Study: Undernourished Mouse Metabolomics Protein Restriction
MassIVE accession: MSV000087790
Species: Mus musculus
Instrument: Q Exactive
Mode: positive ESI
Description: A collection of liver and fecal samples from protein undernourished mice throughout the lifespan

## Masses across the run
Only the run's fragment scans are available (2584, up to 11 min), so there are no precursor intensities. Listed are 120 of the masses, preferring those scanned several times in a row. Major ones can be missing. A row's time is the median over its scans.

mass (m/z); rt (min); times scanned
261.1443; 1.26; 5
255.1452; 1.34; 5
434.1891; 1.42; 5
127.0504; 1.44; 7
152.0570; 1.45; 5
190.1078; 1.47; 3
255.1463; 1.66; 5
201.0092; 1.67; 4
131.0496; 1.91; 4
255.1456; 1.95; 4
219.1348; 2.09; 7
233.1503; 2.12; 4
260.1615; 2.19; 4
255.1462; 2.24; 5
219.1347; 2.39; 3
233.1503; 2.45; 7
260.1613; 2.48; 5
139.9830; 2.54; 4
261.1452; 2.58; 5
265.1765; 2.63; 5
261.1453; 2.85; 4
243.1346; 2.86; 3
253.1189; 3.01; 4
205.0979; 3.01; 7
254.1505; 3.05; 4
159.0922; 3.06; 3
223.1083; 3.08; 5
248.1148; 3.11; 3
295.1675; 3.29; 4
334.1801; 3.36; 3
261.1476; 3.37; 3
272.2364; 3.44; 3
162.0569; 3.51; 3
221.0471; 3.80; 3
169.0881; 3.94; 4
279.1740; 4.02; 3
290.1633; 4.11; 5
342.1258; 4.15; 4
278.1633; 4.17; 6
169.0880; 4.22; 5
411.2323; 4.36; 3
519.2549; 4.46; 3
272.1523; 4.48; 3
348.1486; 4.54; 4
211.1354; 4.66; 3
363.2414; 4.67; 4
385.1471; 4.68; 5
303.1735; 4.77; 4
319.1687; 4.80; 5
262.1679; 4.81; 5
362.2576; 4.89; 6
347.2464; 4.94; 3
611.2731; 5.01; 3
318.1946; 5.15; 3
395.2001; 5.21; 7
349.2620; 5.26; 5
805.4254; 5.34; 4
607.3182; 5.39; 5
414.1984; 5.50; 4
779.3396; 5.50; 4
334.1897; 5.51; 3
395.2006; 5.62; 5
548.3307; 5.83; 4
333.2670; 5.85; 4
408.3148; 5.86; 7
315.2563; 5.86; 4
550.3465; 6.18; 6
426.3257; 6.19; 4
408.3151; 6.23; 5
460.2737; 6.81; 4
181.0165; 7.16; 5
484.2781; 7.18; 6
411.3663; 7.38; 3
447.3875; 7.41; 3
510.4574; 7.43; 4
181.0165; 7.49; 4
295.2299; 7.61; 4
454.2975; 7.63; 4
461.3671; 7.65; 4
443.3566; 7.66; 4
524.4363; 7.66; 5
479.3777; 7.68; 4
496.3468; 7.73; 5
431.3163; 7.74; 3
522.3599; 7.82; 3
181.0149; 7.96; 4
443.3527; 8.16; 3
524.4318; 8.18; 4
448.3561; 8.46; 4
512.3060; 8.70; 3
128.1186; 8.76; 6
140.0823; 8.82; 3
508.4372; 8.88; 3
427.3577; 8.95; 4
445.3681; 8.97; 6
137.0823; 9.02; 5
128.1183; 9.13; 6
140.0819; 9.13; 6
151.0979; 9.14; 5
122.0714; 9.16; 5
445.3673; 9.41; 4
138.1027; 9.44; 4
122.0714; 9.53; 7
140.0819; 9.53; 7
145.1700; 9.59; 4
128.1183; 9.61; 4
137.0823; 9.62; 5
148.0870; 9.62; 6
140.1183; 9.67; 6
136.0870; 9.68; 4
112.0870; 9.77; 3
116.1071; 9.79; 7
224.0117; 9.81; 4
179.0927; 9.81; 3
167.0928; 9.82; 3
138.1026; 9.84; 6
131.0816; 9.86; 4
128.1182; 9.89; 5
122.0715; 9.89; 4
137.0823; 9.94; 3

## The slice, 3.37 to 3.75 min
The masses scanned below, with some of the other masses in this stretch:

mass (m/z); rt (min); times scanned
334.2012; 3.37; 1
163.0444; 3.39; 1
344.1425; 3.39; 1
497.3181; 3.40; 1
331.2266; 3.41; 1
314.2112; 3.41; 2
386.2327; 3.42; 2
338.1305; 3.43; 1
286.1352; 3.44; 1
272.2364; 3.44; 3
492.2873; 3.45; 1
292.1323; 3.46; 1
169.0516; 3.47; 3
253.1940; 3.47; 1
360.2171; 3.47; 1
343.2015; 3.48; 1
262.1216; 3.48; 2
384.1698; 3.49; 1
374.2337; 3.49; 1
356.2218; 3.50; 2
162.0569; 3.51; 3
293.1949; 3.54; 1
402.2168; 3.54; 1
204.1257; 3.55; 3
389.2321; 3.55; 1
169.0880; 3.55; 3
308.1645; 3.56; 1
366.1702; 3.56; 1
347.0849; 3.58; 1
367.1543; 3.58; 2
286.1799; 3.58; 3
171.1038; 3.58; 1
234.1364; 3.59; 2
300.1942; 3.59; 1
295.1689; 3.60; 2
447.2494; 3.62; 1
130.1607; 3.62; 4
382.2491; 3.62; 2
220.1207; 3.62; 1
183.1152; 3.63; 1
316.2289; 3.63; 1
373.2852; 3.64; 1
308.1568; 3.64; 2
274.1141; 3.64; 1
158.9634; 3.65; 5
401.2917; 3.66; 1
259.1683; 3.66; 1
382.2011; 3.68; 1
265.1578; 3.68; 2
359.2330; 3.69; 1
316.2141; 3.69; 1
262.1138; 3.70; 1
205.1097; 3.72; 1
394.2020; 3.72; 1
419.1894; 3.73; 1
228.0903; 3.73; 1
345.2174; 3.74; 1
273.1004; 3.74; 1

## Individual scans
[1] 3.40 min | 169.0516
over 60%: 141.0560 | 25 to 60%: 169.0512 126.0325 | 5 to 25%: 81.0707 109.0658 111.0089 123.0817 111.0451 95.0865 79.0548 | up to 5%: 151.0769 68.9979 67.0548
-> [M+H]+ of C8H8O4; best candidate, uncertain: 2,6-Dimethoxyquinone, COC1=CC(=O)C=C(OC)C1=O. Class: Organooxygen compounds.
Peak formulas, by exact mass: 169.0512 precursor; 141.0560 C7H9O3+ loss of CO; 111.0451 C6H7O2+ loss of C2H2O2; 111.0089 C5H3O3+ loss of C3H6O; 81.0707 C6H9+ loss of C2O4; 79.0548 C6H7+ loss of C2H2O4
Candidates for C8H8O4 [M+H]+, with the chance of each: 2,6-Dimethoxyquinone, COC1=CC(=O)C=C(OC)C1=O, p=69%; 2,5-Dimethoxy-1,4-benzoquinone, COC1=CC(=O)C(OC)=CC1=O, p=8%; 4,5-dimethoxycyclohexa-3,5-diene-1,2-dione, COC1=CC(=O)C(=O)C=C1OC, p=7%; 3,5-dimethoxycyclohexa-3,5-diene-1,2-dione, COC1=CC(=O)C(=O)C(OC)=C1, p=3%; other, p=13%

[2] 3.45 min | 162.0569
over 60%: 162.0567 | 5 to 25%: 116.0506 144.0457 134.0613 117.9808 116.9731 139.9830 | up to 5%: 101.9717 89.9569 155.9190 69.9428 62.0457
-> Likely formula C9H7NO2 ([M+H]+, ion C9H8NO2+). Class: Quinolines and derivatives. This scan alone may not settle the call.
Peak formulas, by exact mass: 162.0567 precursor; 144.0457 C9H6NO+ loss of H2O; 134.0613 C8H8NO+ loss of CO; 116.0506 C8H6N+ loss of CH2O2
Candidates for C9H7NO2 [M+H]+, with the chance of each: 2,8-Quinolinediol, O=c1ccc2cccc(O)c2[nH]1, p=41%; 3-hydroxy-1H-quinolin-2-one, O=c1[nH]c2ccccc2cc1O, p=7%; quinoline-2,6-diol, Oc1ccc2nc(O)ccc2c1, p=6%; 2,4-Quinolinediol, Oc1cc(O)c2ccccc2n1, p=6%; other, p=40%

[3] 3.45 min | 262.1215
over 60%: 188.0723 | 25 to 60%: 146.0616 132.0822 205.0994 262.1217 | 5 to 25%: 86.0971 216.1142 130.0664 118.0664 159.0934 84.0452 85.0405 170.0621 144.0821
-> Ion formula probably C10H20N3O3S+.
Peak formulas, by exact mass: 262.1217 precursor; 205.0994 C8H17N2O2S+ loss of C2H3NO; 188.0723 C8H14NO2S+ loss of C2H6N2O; 170.0621 C8H12NOS+ loss of C2H8N2O2; 146.0616 C9H8NO+; 144.0821 C10H10N+; 132.0822 C9H10N+; 130.0664 C9H8N+; 118.0664 C8H8N+; 86.0971 C5H12N+; 85.0405 C3H5N2O+; 84.0452 C4H6NO+

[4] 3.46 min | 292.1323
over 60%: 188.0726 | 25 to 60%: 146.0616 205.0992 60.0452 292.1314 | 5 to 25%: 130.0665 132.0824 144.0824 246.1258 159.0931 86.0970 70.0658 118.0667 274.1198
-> Likely NC(CO)C(=O)NC(Cc1c[nH]c2ccccc12)C(=O)O or a close isomer (C14H17N3O4, [M+H]+).
Peak formulas, by exact mass: 292.1314 precursor; 274.1198 C14H16N3O3+ loss of H2O; 246.1258 C13H16N3O2+ loss of CH2O2; 205.0992 C11H13N2O2+ loss of C3H5NO2; 188.0726 C11H10NO2+; 159.0931 C10H11N2+; 146.0616 C9H8NO+; 144.0824 C10H10N+; 132.0824 C9H10N+; 130.0665 C9H8N+; 118.0667 C8H8N+; 86.0970 C5H12N+; 70.0658 C4H8N+; 60.0452 C2H6NO+

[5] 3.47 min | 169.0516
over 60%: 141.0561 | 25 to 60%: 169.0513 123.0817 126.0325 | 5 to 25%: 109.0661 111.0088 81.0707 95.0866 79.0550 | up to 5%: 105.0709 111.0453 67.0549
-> [M+H]+ of C8H8O4; best candidate, uncertain: 2,6-Dimethoxyquinone, COC1=CC(=O)C=C(OC)C1=O.
Peak formulas, by exact mass: 169.0513 precursor; 141.0561 C7H9O3+ loss of CO; 111.0088 C5H3O3+ loss of C3H6O; 81.0707 C6H9+ loss of C2O4; 79.0550 C6H7+ loss of C2H2O4
Candidates for C8H8O4 [M+H]+, with the chance of each: 2,6-Dimethoxyquinone, COC1=CC(=O)C=C(OC)C1=O, p=69%; 2,5-Dimethoxy-1,4-benzoquinone, COC1=CC(=O)C(OC)=CC1=O, p=8%; 4,5-dimethoxycyclohexa-3,5-diene-1,2-dione, COC1=CC(=O)C(=O)C=C1OC, p=7%; 3,5-dimethoxycyclohexa-3,5-diene-1,2-dione, COC1=CC(=O)C(=O)C(OC)=C1, p=3%; other, p=13%

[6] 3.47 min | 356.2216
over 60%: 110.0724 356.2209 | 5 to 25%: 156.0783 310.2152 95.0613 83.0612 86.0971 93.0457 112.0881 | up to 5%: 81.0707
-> Likely formula C17H29N3O5 ([M+H]+, ion C17H30N3O5+). Class: Carboxylic acids and derivatives.
Peak formulas, by exact mass: 356.2209 precursor; 310.2152 C16H28N3O3+ loss of CH2O2; 112.0881 C5H10N3+; 110.0724 C5H8N3+; 95.0613 C5H7N2+; 93.0457 C5H5N2+; 86.0971 C5H12N+; 83.0612 C4H7N2+

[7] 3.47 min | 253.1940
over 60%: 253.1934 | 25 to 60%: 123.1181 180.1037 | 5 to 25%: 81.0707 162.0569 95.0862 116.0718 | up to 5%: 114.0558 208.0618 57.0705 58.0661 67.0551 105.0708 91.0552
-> Likely formula C14H24N2O2 ([M+H]+, ion C14H25N2O2+). This scan alone may not settle the call.
Peak formulas, by exact mass: 253.1934 precursor; 180.1037 C10H14NO2+ loss of C4H11N; 123.1181 C9H15+; 116.0718 C5H10NO2+; 114.0558 C5H8NO2+; 105.0708 C8H9+; 95.0862 C7H11+; 91.0552 C7H7+; 81.0707 C6H9+; 67.0551 C5H7+; 58.0661 C3H8N+; 57.0705 C4H9+
Candidates for C14H24N2O2 [M+H]+, with the chance of each: CC1CC(=O)N(C2CC(C)(C)NC(C)(C)C2)C1=O, p=28%; 1-(2,2,6,6-tetramethylpiperidin-4-yl)piperidine-2,6-dione, CC1(C)CC(N2C(=O)CCCC2=O)CC(C)(C)N1, p=12%; other, p=60%

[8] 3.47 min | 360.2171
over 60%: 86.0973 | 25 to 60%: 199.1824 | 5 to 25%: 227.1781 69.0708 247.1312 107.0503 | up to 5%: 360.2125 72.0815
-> Likely formula C16H29N3O6 ([M+H]+, ion C16H30N3O6+).
Peak formulas, by exact mass: 360.2125 precursor; 227.1781 C12H23N2O2+; 199.1824 C11H23N2O+; 107.0503 C7H7O+; 86.0973 C5H12N+; 69.0708 C5H9+
Candidates for C16H29N3O6 [M+H]+, with the chance of each: Ile-Ile-Asp, CCC(C)C(N)C(=O)NC(C(=O)NC(CC(=O)O)C(=O)O)C(C)CC, p=11%; Ile-Leu-Asp, CCC(C)C(N)C(=O)NC(CC(C)C)C(=O)NC(CC(=O)O)C(=O)O, p=9%; Leu-Ile-Asp, CCC(C)C(NC(=O)C(N)CC(C)C)C(=O)NC(CC(=O)O)C(=O)O, p=8%; Leu-Leu-Asp, CC(C)CC(N)C(=O)NC(CC(C)C)C(=O)NC(CC(=O)O)C(=O)O, p=6%; other, p=66%

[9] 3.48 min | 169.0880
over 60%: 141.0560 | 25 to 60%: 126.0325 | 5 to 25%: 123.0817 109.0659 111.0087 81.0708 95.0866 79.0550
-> Likely formula C9H12O3 ([M+H]+, ion C9H13O3+). This scan alone may not settle the call.
Peak formulas, by exact mass: 141.0560 C7H9O3+ loss of C2H4; 123.0817 C8H11O+ loss of CH2O2; 111.0087 C5H3O3+ loss of C4H10; 109.0659 C7H9O+ loss of C2H4O2; 95.0866 C7H11+ loss of C2H2O3; 81.0708 C6H9+ loss of C3H4O3; 79.0550 C6H7+ loss of C3H6O3

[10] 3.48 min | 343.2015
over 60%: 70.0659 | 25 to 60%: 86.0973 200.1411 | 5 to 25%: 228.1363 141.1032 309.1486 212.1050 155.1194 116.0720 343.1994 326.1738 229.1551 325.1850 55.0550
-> Likely formula C15H26N4O5 ([M+H]+, ion C15H27N4O5+). Class: Carboxylic acids and derivatives. This scan alone may not settle the call.
Peak formulas, by exact mass: 343.1994 precursor; 326.1738 C15H24N3O5+ loss of NH3; 325.1850 C15H25N4O4+ loss of H2O; 229.1551 C11H21N2O3+; 228.1363 C10H18N3O3+; 155.1194 C8H15N2O+; 141.1032 C7H13N2O+; 116.0720 C5H10NO2+; 86.0973 C5H12N+; 70.0659 C4H8N+; 55.0550 C4H7+
Candidates for C15H26N4O5 [M+H]+, with the chance of each: Asn-Ile-Pro, CCC(C)C(NC(=O)C(N)CC(N)=O)C(=O)N1CCCC1C(=O)O, p=27%; other, p=73%

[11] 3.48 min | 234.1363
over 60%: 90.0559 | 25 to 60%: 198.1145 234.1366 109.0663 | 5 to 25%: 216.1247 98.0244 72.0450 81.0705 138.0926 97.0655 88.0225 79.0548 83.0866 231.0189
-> Likely formula C10H19NO5 ([M+H]+, ion C10H20NO5+). This scan alone may not settle the call.
Peak formulas, by exact mass: 234.1366 precursor; 216.1247 C10H18NO4+ loss of H2O; 198.1145 C10H16NO3+ loss of 2 H2O; 138.0926 C8H12NO+; 109.0663 C7H9O+; 98.0244 C4H4NO2+; 97.0655 C6H9O+; 90.0559 C3H8NO2+; 83.0866 C6H11+; 81.0705 C6H9+; 79.0548 C6H7+; 72.0450 C3H6NO+
Candidates for C10H19NO5 [M+H]+, with the chance of each: CC(O)C(C)(C)C(O)C(=O)NCCC(=O)O, p=16%; CCC(C)(CO)C(O)C(=O)NCCC(=O)O (in silico), p=8%; CC(C)(CCO)C(O)C(=O)NCCC(=O)O, p=3%; other, p=73%

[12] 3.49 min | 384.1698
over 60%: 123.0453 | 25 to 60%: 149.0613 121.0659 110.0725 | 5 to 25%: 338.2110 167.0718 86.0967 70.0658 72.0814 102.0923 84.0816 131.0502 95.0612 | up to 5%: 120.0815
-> Low-mass fragments fit 95.0612 C5H7N2+, 86.0967 C5H12N+, 84.0816 C5H10N+, 72.0814 C4H10N+, 70.0658 C4H8N+. Formula: undetermined. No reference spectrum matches.

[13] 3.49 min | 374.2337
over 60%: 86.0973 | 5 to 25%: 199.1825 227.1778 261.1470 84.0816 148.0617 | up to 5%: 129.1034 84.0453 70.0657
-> Likely formula C17H31N3O6 ([M+H]+, ion C17H32N3O6+). This scan alone may not settle the call.
Peak formulas, by exact mass: 227.1778 C12H23N2O2+; 199.1825 C11H23N2O+; 148.0617 C5H10NO4+; 129.1034 C6H13N2O+; 86.0973 C5H12N+; 84.0816 C5H10N+
Candidates for C17H31N3O6 [M+H]+, with the chance of each: Ile-Ile-Glu, CCC(C)C(N)C(=O)NC(C(=O)NC(CCC(=O)O)C(=O)O)C(C)CC, p=12%; Leu-Leu-Glu, CC(C)CC(N)C(=O)NC(CC(C)C)C(=O)NC(CCC(=O)O)C(=O)O, p=7%; Ile-Leu-Glu, CCC(C)C(N)C(=O)NC(CC(C)C)C(=O)NC(CCC(=O)O)C(=O)O, p=5%; Leu-Ile-Glu, CCC(C)C(NC(=O)C(N)CC(C)C)C(=O)NC(CCC(=O)O)C(=O)O, p=4%; other, p=72%

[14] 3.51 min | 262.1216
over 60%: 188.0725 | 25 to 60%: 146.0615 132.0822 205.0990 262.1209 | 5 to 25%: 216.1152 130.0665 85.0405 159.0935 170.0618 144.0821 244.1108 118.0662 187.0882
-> Ion formula probably C10H20N3O3S+.
Peak formulas, by exact mass: 262.1209 precursor; 244.1108 C10H18N3O2S+ loss of H2O; 216.1152 C9H18N3OS+ loss of CH2O2; 205.0990 C8H17N2O2S+ loss of C2H3NO; 188.0725 C8H14NO2S+ loss of C2H6N2O; 187.0882 C8H15N2OS+ loss of C2H5NO2; 170.0618 C8H12NOS+ loss of C2H8N2O2; 146.0615 C9H8NO+; 144.0821 C10H10N+; 132.0822 C9H10N+; 130.0665 C9H8N+; 118.0662 C8H8N+; 85.0405 C3H5N2O+

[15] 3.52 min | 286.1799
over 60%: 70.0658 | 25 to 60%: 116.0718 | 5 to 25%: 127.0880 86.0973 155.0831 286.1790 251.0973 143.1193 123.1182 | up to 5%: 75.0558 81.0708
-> Likely formula C13H23N3O4 ([M+H]+, ion C13H24N3O4+). This scan alone may not settle the call.
Peak formulas, by exact mass: 286.1790 precursor; 155.0831 C7H11N2O2+; 143.1193 C7H15N2O+; 127.0880 C6H11N2O+; 123.1182 C9H15+; 116.0718 C5H10NO2+; 86.0973 C5H12N+; 75.0558 C2H7N2O+; 70.0658 C4H8N+
Candidates for C13H23N3O4 [M+H]+, with the chance of each: Gly-Ile-Pro, CCC(C)C(NC(=O)CN)C(=O)N1CCCC1C(=O)O, p=33%; Gly-Leu-Pro, CC(C)CC(NC(=O)CN)C(=O)N1CCCC1C(=O)O, p=3%; other, p=64%

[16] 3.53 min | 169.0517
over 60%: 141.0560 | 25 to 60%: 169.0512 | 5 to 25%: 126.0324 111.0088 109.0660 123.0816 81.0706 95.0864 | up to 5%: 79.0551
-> [M+H]+ of C8H8O4; best candidate, uncertain: 2,6-Dimethoxyquinone, COC1=CC(=O)C=C(OC)C1=O.
Peak formulas, by exact mass: 169.0512 precursor; 141.0560 C7H9O3+ loss of CO; 111.0088 C5H3O3+ loss of C3H6O; 81.0706 C6H9+ loss of C2O4
Candidates for C8H8O4 [M+H]+, with the chance of each: 2,6-Dimethoxyquinone, COC1=CC(=O)C=C(OC)C1=O, p=69%; 2,5-Dimethoxy-1,4-benzoquinone, COC1=CC(=O)C(OC)=CC1=O, p=8%; 4,5-dimethoxycyclohexa-3,5-diene-1,2-dione, COC1=CC(=O)C(=O)C=C1OC, p=7%; 3,5-dimethoxycyclohexa-3,5-diene-1,2-dione, COC1=CC(=O)C(=O)C(OC)=C1, p=3%; other, p=13%

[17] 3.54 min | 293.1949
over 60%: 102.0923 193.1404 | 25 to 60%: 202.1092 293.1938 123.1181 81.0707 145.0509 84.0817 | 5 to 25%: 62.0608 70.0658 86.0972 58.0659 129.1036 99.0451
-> Low-mass fragments fit 123.1181 C9H15+, 86.0972 C5H12N+, 84.0817 C5H10N+, 81.0707 C6H9+, 70.0658 C4H8N+, 62.0608 C2H8NO+, 58.0659 C3H8N+. Formula: undetermined. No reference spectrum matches.

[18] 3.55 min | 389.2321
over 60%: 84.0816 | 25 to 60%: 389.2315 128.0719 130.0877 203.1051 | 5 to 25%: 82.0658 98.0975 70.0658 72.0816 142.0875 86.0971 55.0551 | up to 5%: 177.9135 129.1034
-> Likely formula C18H32N2O7 ([M+H]+, ion C18H33N2O7+). Class: Carboxylic acids and derivatives. This scan alone may not settle the call.
Peak formulas, by exact mass: 389.2315 precursor; 142.0875 C7H12NO2+; 130.0877 C6H12NO2+; 129.1034 C6H13N2O+; 128.0719 C6H10NO2+; 98.0975 C6H12N+; 86.0971 C5H12N+; 84.0816 C5H10N+; 82.0658 C5H8N+; 72.0816 C4H10N+; 70.0658 C4H8N+; 55.0551 C4H7+

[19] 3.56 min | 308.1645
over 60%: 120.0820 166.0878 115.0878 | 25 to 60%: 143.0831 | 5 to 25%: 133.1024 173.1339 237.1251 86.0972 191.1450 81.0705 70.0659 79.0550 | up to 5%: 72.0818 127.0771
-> Low-mass fragments fit 115.0878 C5H11N2O+, 86.0972 C5H12N+, 81.0705 C6H9+, 79.0550 C6H7+, 70.0659 C4H8N+. Formula: undetermined. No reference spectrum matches.

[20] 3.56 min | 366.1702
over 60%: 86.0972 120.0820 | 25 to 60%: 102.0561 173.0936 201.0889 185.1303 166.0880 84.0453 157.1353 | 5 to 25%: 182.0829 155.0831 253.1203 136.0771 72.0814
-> Likely formula C17H23N3O6 ([M+H]+, ion C17H24N3O6+). This scan alone may not settle the call.
Peak formulas, by exact mass: 253.1203 C12H17N2O4+; 201.0889 C8H13N2O4+; 185.1303 C9H17N2O2+; 182.0829 C9H12NO3+; 173.0936 C7H13N2O3+; 166.0880 C9H12NO2+; 157.1353 C8H17N2O+; 155.0831 C7H11N2O2+; 136.0771 C8H10NO+; 120.0820 C8H10N+; 102.0561 C4H8NO2+; 86.0972 C5H12N+; 84.0453 C4H6NO+; 72.0814 C4H10N+
Candidates for C17H23N3O6 [M+H]+, with the chance of each: Glu-Ala-Phe, CC(NC(=O)C(N)CCC(=O)O)C(=O)NC(Cc1ccccc1)C(=O)O, p=39%; Ala-Glu-Phe, CC(N)C(=O)NC(CCC(=O)O)C(=O)NC(Cc1ccccc1)C(=O)O, p=4%; other, p=57%

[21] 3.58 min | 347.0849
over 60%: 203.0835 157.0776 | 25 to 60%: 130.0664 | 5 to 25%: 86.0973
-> Low-mass fragments fit 86.0973 C5H12N+. Candidate ion formulas, none certain: C17H13F2N2O4+ 0.11. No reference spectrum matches.

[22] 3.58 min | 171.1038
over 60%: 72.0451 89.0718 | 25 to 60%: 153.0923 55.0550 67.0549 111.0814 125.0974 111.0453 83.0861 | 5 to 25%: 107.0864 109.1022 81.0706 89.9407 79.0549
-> Likely formula C9H14O3 ([M+H]+, ion C9H15O3+).
Peak formulas, by exact mass: 153.0923 C9H13O2+ loss of H2O; 125.0974 C8H13O+ loss of CH2O2; 111.0814 C7H11O+ loss of C2H4O2; 111.0453 C6H7O2+ loss of C3H8O; 109.1022 C8H13+ loss of CH2O3; 107.0864 C8H11+ loss of CH2O2 + H2O; 83.0861 C6H11+ loss of C3H4O3; 81.0706 C6H9+ loss of C3H6O3; 79.0549 C6H7+ loss of C3H8O3; 67.0549 C5H7+; 55.0550 C4H7+

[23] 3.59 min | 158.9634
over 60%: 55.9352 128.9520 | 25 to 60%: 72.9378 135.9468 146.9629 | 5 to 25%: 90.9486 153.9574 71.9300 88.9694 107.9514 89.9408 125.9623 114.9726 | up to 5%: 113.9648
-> Likely salt cluster ion.

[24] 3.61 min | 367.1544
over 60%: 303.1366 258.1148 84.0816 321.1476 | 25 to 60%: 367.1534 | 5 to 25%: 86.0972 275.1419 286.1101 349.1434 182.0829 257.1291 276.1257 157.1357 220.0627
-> Likely formula C17H22N2O7 ([M+H]+, ion C17H23N2O7+). This scan alone may not settle the call.
Peak formulas, by exact mass: 367.1534 precursor; 349.1434 C17H21N2O6+ loss of H2O; 321.1476 C16H21N2O5+ loss of CH2O2; 303.1366 C16H19N2O4+ loss of CH2O2 + H2O; 286.1101 C16H16NO4+; 276.1257 C15H18NO4+ loss of C2H5NO3; 275.1419 C15H19N2O3+ loss of C2H4O4; 258.1148 C15H16NO3+; 257.1291 C15H17N2O2+; 220.0627 C11H10NO4+; 182.0829 C9H12NO3+; 157.1357 C8H17N2O+; 86.0972 C5H12N+; 84.0816 C5H10N+

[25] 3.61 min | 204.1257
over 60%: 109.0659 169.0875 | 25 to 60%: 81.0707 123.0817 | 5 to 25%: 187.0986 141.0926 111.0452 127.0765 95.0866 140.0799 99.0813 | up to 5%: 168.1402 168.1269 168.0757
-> Losses from the precursor: NH3 to 187.0986, H2O + NH3 to 169.0875. Candidate ion formulas, none certain: C9H18NO4+ 0.53. Under C9H18NO4+: fragments: 187.0986 C9H15O4+, 169.0875 C9H13O3+, 141.0926 C8H13O2+, 127.0765 C7H11O2+, 123.0817 C8H11O+, 111.0452 C6H7O2+, 109.0659 C7H9O+, 99.0813 C6H11O+, 95.0866 C7H11+, 81.0707 C6H9+. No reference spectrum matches.

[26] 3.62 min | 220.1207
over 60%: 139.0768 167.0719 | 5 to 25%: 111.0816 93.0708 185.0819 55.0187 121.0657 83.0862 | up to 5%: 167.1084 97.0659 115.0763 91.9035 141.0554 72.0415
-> Ion formula probably C9H18NO5+. This scan alone may not settle the call.
Peak formulas, by exact mass: 185.0819 C9H13O4+ loss of H2O + NH3; 167.0719 C9H11O3+ loss of 2 H2O + NH3; 139.0768 C8H11O2+; 121.0657 C8H9O+; 111.0816 C7H11O+; 97.0659 C6H9O+; 93.0708 C7H9+; 83.0862 C6H11+; 55.0187 C3H3O+

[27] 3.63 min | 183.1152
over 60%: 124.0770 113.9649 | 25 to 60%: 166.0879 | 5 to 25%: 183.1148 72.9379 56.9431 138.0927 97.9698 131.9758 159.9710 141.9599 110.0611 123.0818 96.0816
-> Ion formula probably C9H15N2O2+. This scan alone may not settle the call.

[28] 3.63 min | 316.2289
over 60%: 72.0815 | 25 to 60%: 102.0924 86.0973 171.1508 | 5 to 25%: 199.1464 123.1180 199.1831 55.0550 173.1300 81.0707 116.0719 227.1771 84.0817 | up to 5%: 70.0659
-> Candidate ion formulas, none certain: C20H30NO2+ 0.68. If right, neutral C20H29NO2, [M+H]+. Under C20H30NO2+: assigned product ions: 227.1771 C17H23+, 199.1464 C15H19+, 123.1180 C9H15+, 116.0719 C5H10NO2+, 102.0924 C5H12NO+, 86.0973 C5H12N+, 84.0817 C5H10N+, 81.0707 C6H9+, 72.0815 C4H10N+, 55.0550 C4H7+. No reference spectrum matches.

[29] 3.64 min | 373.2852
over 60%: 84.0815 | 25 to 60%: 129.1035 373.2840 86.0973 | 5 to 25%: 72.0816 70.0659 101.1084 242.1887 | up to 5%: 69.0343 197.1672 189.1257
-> Likely formula C23H36N2O2 ([M+H]+, ion C23H37N2O2+).
Peak formulas, by exact mass: 373.2840 precursor; 242.1887 C17H24N+; 197.1672 C11H21N2O+; 129.1035 C6H13N2O+; 101.1084 C5H13N2+; 86.0973 C5H12N+; 84.0815 C5H10N+; 72.0816 C4H10N+; 70.0659 C4H8N+; 69.0343 C4H5O+

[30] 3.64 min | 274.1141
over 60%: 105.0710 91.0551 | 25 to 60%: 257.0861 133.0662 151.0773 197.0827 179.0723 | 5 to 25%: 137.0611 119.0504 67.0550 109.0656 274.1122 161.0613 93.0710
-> Ion formula probably C12H20NO4S+. This scan alone may not settle the call.
Peak formulas, by exact mass: 274.1122 precursor; 257.0861 C12H17O4S+ loss of NH3; 161.0613 C10H9O2+; 137.0611 C8H9O2+; 133.0662 C9H9O+; 119.0504 C8H7O+; 109.0656 C7H9O+; 105.0710 C8H9+; 93.0710 C7H9+; 91.0551 C7H7+; 67.0550 C5H7+

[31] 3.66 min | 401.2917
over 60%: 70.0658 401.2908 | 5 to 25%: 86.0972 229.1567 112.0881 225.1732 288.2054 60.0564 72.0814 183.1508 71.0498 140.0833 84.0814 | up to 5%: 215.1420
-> Likely formula C18H36N6O4 ([M+H]+, ion C18H37N6O4+). Class: Polypeptides. This scan alone may not settle the call.
Peak formulas, by exact mass: 401.2908 precursor; 225.1732 C11H21N4O+; 183.1508 C10H19N2O+; 112.0881 C5H10N3+; 86.0972 C5H12N+; 84.0814 C5H10N+; 72.0814 C4H10N+; 71.0498 C4H7O+; 70.0658 C4H8N+
Candidates for C18H36N6O4 [M+H]+, with the chance of each: Arg-Ile-Ile, CCC(C)C(NC(=O)C(NC(=O)C(N)CCCN=C(N)N)C(C)CC)C(=O)O, p=8%; Arg-Ile-Leu, CCC(C)C(NC(=O)C(N)CCCN=C(N)N)C(=O)NC(CC(C)C)C(=O)O, p=4%; Arg-Leu-Ile, CCC(C)C(NC(=O)C(CC(C)C)NC(=O)C(N)CCCN=C(N)N)C(=O)O, p=3%; other, p=85%

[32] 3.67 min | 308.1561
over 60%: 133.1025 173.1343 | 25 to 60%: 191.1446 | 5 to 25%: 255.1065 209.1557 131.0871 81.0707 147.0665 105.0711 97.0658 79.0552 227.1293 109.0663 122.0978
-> Ion formula probably C13H23N3NaO4+. This ion alone may not settle the call.

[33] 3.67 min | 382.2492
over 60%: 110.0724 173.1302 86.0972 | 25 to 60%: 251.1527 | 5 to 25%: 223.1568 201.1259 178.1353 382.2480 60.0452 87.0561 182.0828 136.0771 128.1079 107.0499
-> [M+H]+ of C18H31N5O4; a weak lead is CCC(C)C(NC(=O)C(Cc1cnc[nH]1)NC(=O)C(N)CC(C)C)C(=O)O or something close to it. This scan alone may not settle the call.
Peak formulas, by exact mass: 382.2480 precursor; 223.1568 C11H19N4O+; 182.0828 C9H12NO3+; 178.1353 C10H16N3+; 173.1302 C8H17N2O2+; 136.0771 C8H10NO+; 128.1079 C7H14NO+; 110.0724 C5H8N3+; 107.0499 C7H7O+; 87.0561 C3H7N2O+; 86.0972 C5H12N+; 60.0452 C2H6NO+

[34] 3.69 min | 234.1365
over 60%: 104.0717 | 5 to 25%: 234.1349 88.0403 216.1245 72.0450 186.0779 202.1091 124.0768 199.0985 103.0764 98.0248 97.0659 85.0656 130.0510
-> [M+H]+ of C10H19NO5; best candidate, uncertain: Methyl pantothenate, COC(=O)CCNC(=O)C(O)C(C)(C)CO.
Peak formulas, by exact mass: 234.1349 precursor; 216.1245 C10H18NO4+ loss of H2O; 202.1091 C9H16NO4+ loss of CH4O; 199.0985 C10H15O4+ loss of H2O + NH3; 186.0779 C8H12NO4+; 130.0510 C5H8NO3+; 124.0768 C7H10NO+; 104.0717 C4H10NO2+; 103.0764 C5H11O2+; 98.0248 C4H4NO2+; 97.0659 C6H9O+; 88.0403 C3H6NO2+; 85.0656 C5H9O+; 72.0450 C3H6NO+
Candidates for C10H19NO5 [M+H]+, with the chance of each: Methyl pantothenate, COC(=O)CCNC(=O)C(O)C(C)(C)CO, p=63%; other, p=37%

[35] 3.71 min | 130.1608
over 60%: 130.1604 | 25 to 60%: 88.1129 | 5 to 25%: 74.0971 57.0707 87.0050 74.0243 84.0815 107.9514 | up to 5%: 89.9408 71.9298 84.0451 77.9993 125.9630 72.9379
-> Composition C8H20N+; not identified further. This scan alone may not settle the call.
Peak formulas, by exact mass: 130.1604 precursor; 88.1129 C5H14N+ loss of C3H6; 74.0971 C4H12N+ loss of C4H8; 57.0707 C4H9+ loss of C4H11N

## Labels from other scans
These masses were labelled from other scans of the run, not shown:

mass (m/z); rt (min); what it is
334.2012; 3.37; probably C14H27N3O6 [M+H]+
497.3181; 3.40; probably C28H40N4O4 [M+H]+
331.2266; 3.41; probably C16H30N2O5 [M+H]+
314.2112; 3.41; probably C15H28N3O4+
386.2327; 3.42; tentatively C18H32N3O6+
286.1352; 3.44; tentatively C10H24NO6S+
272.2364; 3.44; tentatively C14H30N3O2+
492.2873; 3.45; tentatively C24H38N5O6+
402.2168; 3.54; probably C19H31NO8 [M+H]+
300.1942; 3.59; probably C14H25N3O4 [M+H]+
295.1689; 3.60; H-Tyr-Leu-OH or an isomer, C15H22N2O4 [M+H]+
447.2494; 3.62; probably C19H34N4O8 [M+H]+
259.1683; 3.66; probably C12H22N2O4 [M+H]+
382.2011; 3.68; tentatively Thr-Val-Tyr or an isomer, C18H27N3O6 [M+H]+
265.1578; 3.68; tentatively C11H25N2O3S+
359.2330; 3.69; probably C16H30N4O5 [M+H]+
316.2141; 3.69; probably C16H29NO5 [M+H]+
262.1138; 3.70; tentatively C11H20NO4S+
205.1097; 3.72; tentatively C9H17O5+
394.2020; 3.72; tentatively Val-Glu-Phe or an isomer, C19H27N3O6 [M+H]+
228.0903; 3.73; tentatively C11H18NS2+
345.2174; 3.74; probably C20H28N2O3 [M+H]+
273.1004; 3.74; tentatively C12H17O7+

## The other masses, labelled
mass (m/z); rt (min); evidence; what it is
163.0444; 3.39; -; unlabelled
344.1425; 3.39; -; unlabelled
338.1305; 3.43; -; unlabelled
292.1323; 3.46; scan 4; likely NC(CO)C(=O)NC(Cc1c[nH]c2ccccc12)C(=O)O or an isomer, C14H17N3O4 [M+H]+
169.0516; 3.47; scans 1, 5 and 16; tentatively 2,6-Dimethoxyquinone, C8H8O4 [M+H]+
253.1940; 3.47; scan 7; probably C14H24N2O2 [M+H]+
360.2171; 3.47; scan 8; probably C16H29N3O6 [M+H]+
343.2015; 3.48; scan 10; probably C15H26N4O5 [M+H]+
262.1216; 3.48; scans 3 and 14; tentatively C10H20N3O3S+
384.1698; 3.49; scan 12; unlabelled
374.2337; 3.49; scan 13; probably C17H31N3O6 [M+H]+
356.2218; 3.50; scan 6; probably C17H29N3O5 [M+H]+
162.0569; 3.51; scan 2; probably C9H7NO2 [M+H]+
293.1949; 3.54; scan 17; unlabelled
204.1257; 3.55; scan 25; unlabelled
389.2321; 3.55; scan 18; probably C18H32N2O7 [M+H]+
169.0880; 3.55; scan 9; probably C9H12O3 [M+H]+
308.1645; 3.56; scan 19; unlabelled
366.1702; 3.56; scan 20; probably C17H23N3O6 [M+H]+
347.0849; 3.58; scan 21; unlabelled
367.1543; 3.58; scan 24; probably C17H22N2O7 [M+H]+
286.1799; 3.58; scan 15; probably C13H23N3O4 [M+H]+
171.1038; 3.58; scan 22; probably C9H14O3 [M+H]+
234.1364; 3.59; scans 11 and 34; tentatively Methyl pantothenate, C10H19NO5 [M+H]+
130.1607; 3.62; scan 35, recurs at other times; probably C8H20N+ (perhaps background, or a peak's tail)
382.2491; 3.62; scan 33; tentatively CCC(C)C(NC(=O)C(Cc1cnc[nH]1)NC(=O)C(N)CC(C)C)C(=O)O or an isomer, C18H31N5O4 [M+H]+
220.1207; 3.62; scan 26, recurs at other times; tentatively C9H18NO5+ (perhaps background, or a peak's tail)
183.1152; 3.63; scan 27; tentatively C9H15N2O2+
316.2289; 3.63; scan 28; unlabelled
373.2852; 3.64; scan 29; probably C23H36N2O2 [M+H]+
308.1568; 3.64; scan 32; tentatively C13H23N3NaO4+
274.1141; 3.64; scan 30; tentatively C12H20NO4S+
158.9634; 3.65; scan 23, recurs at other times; probably a salt cluster ion (perhaps background, or a peak's tail)
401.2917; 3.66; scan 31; probably C18H36N6O4 [M+H]+
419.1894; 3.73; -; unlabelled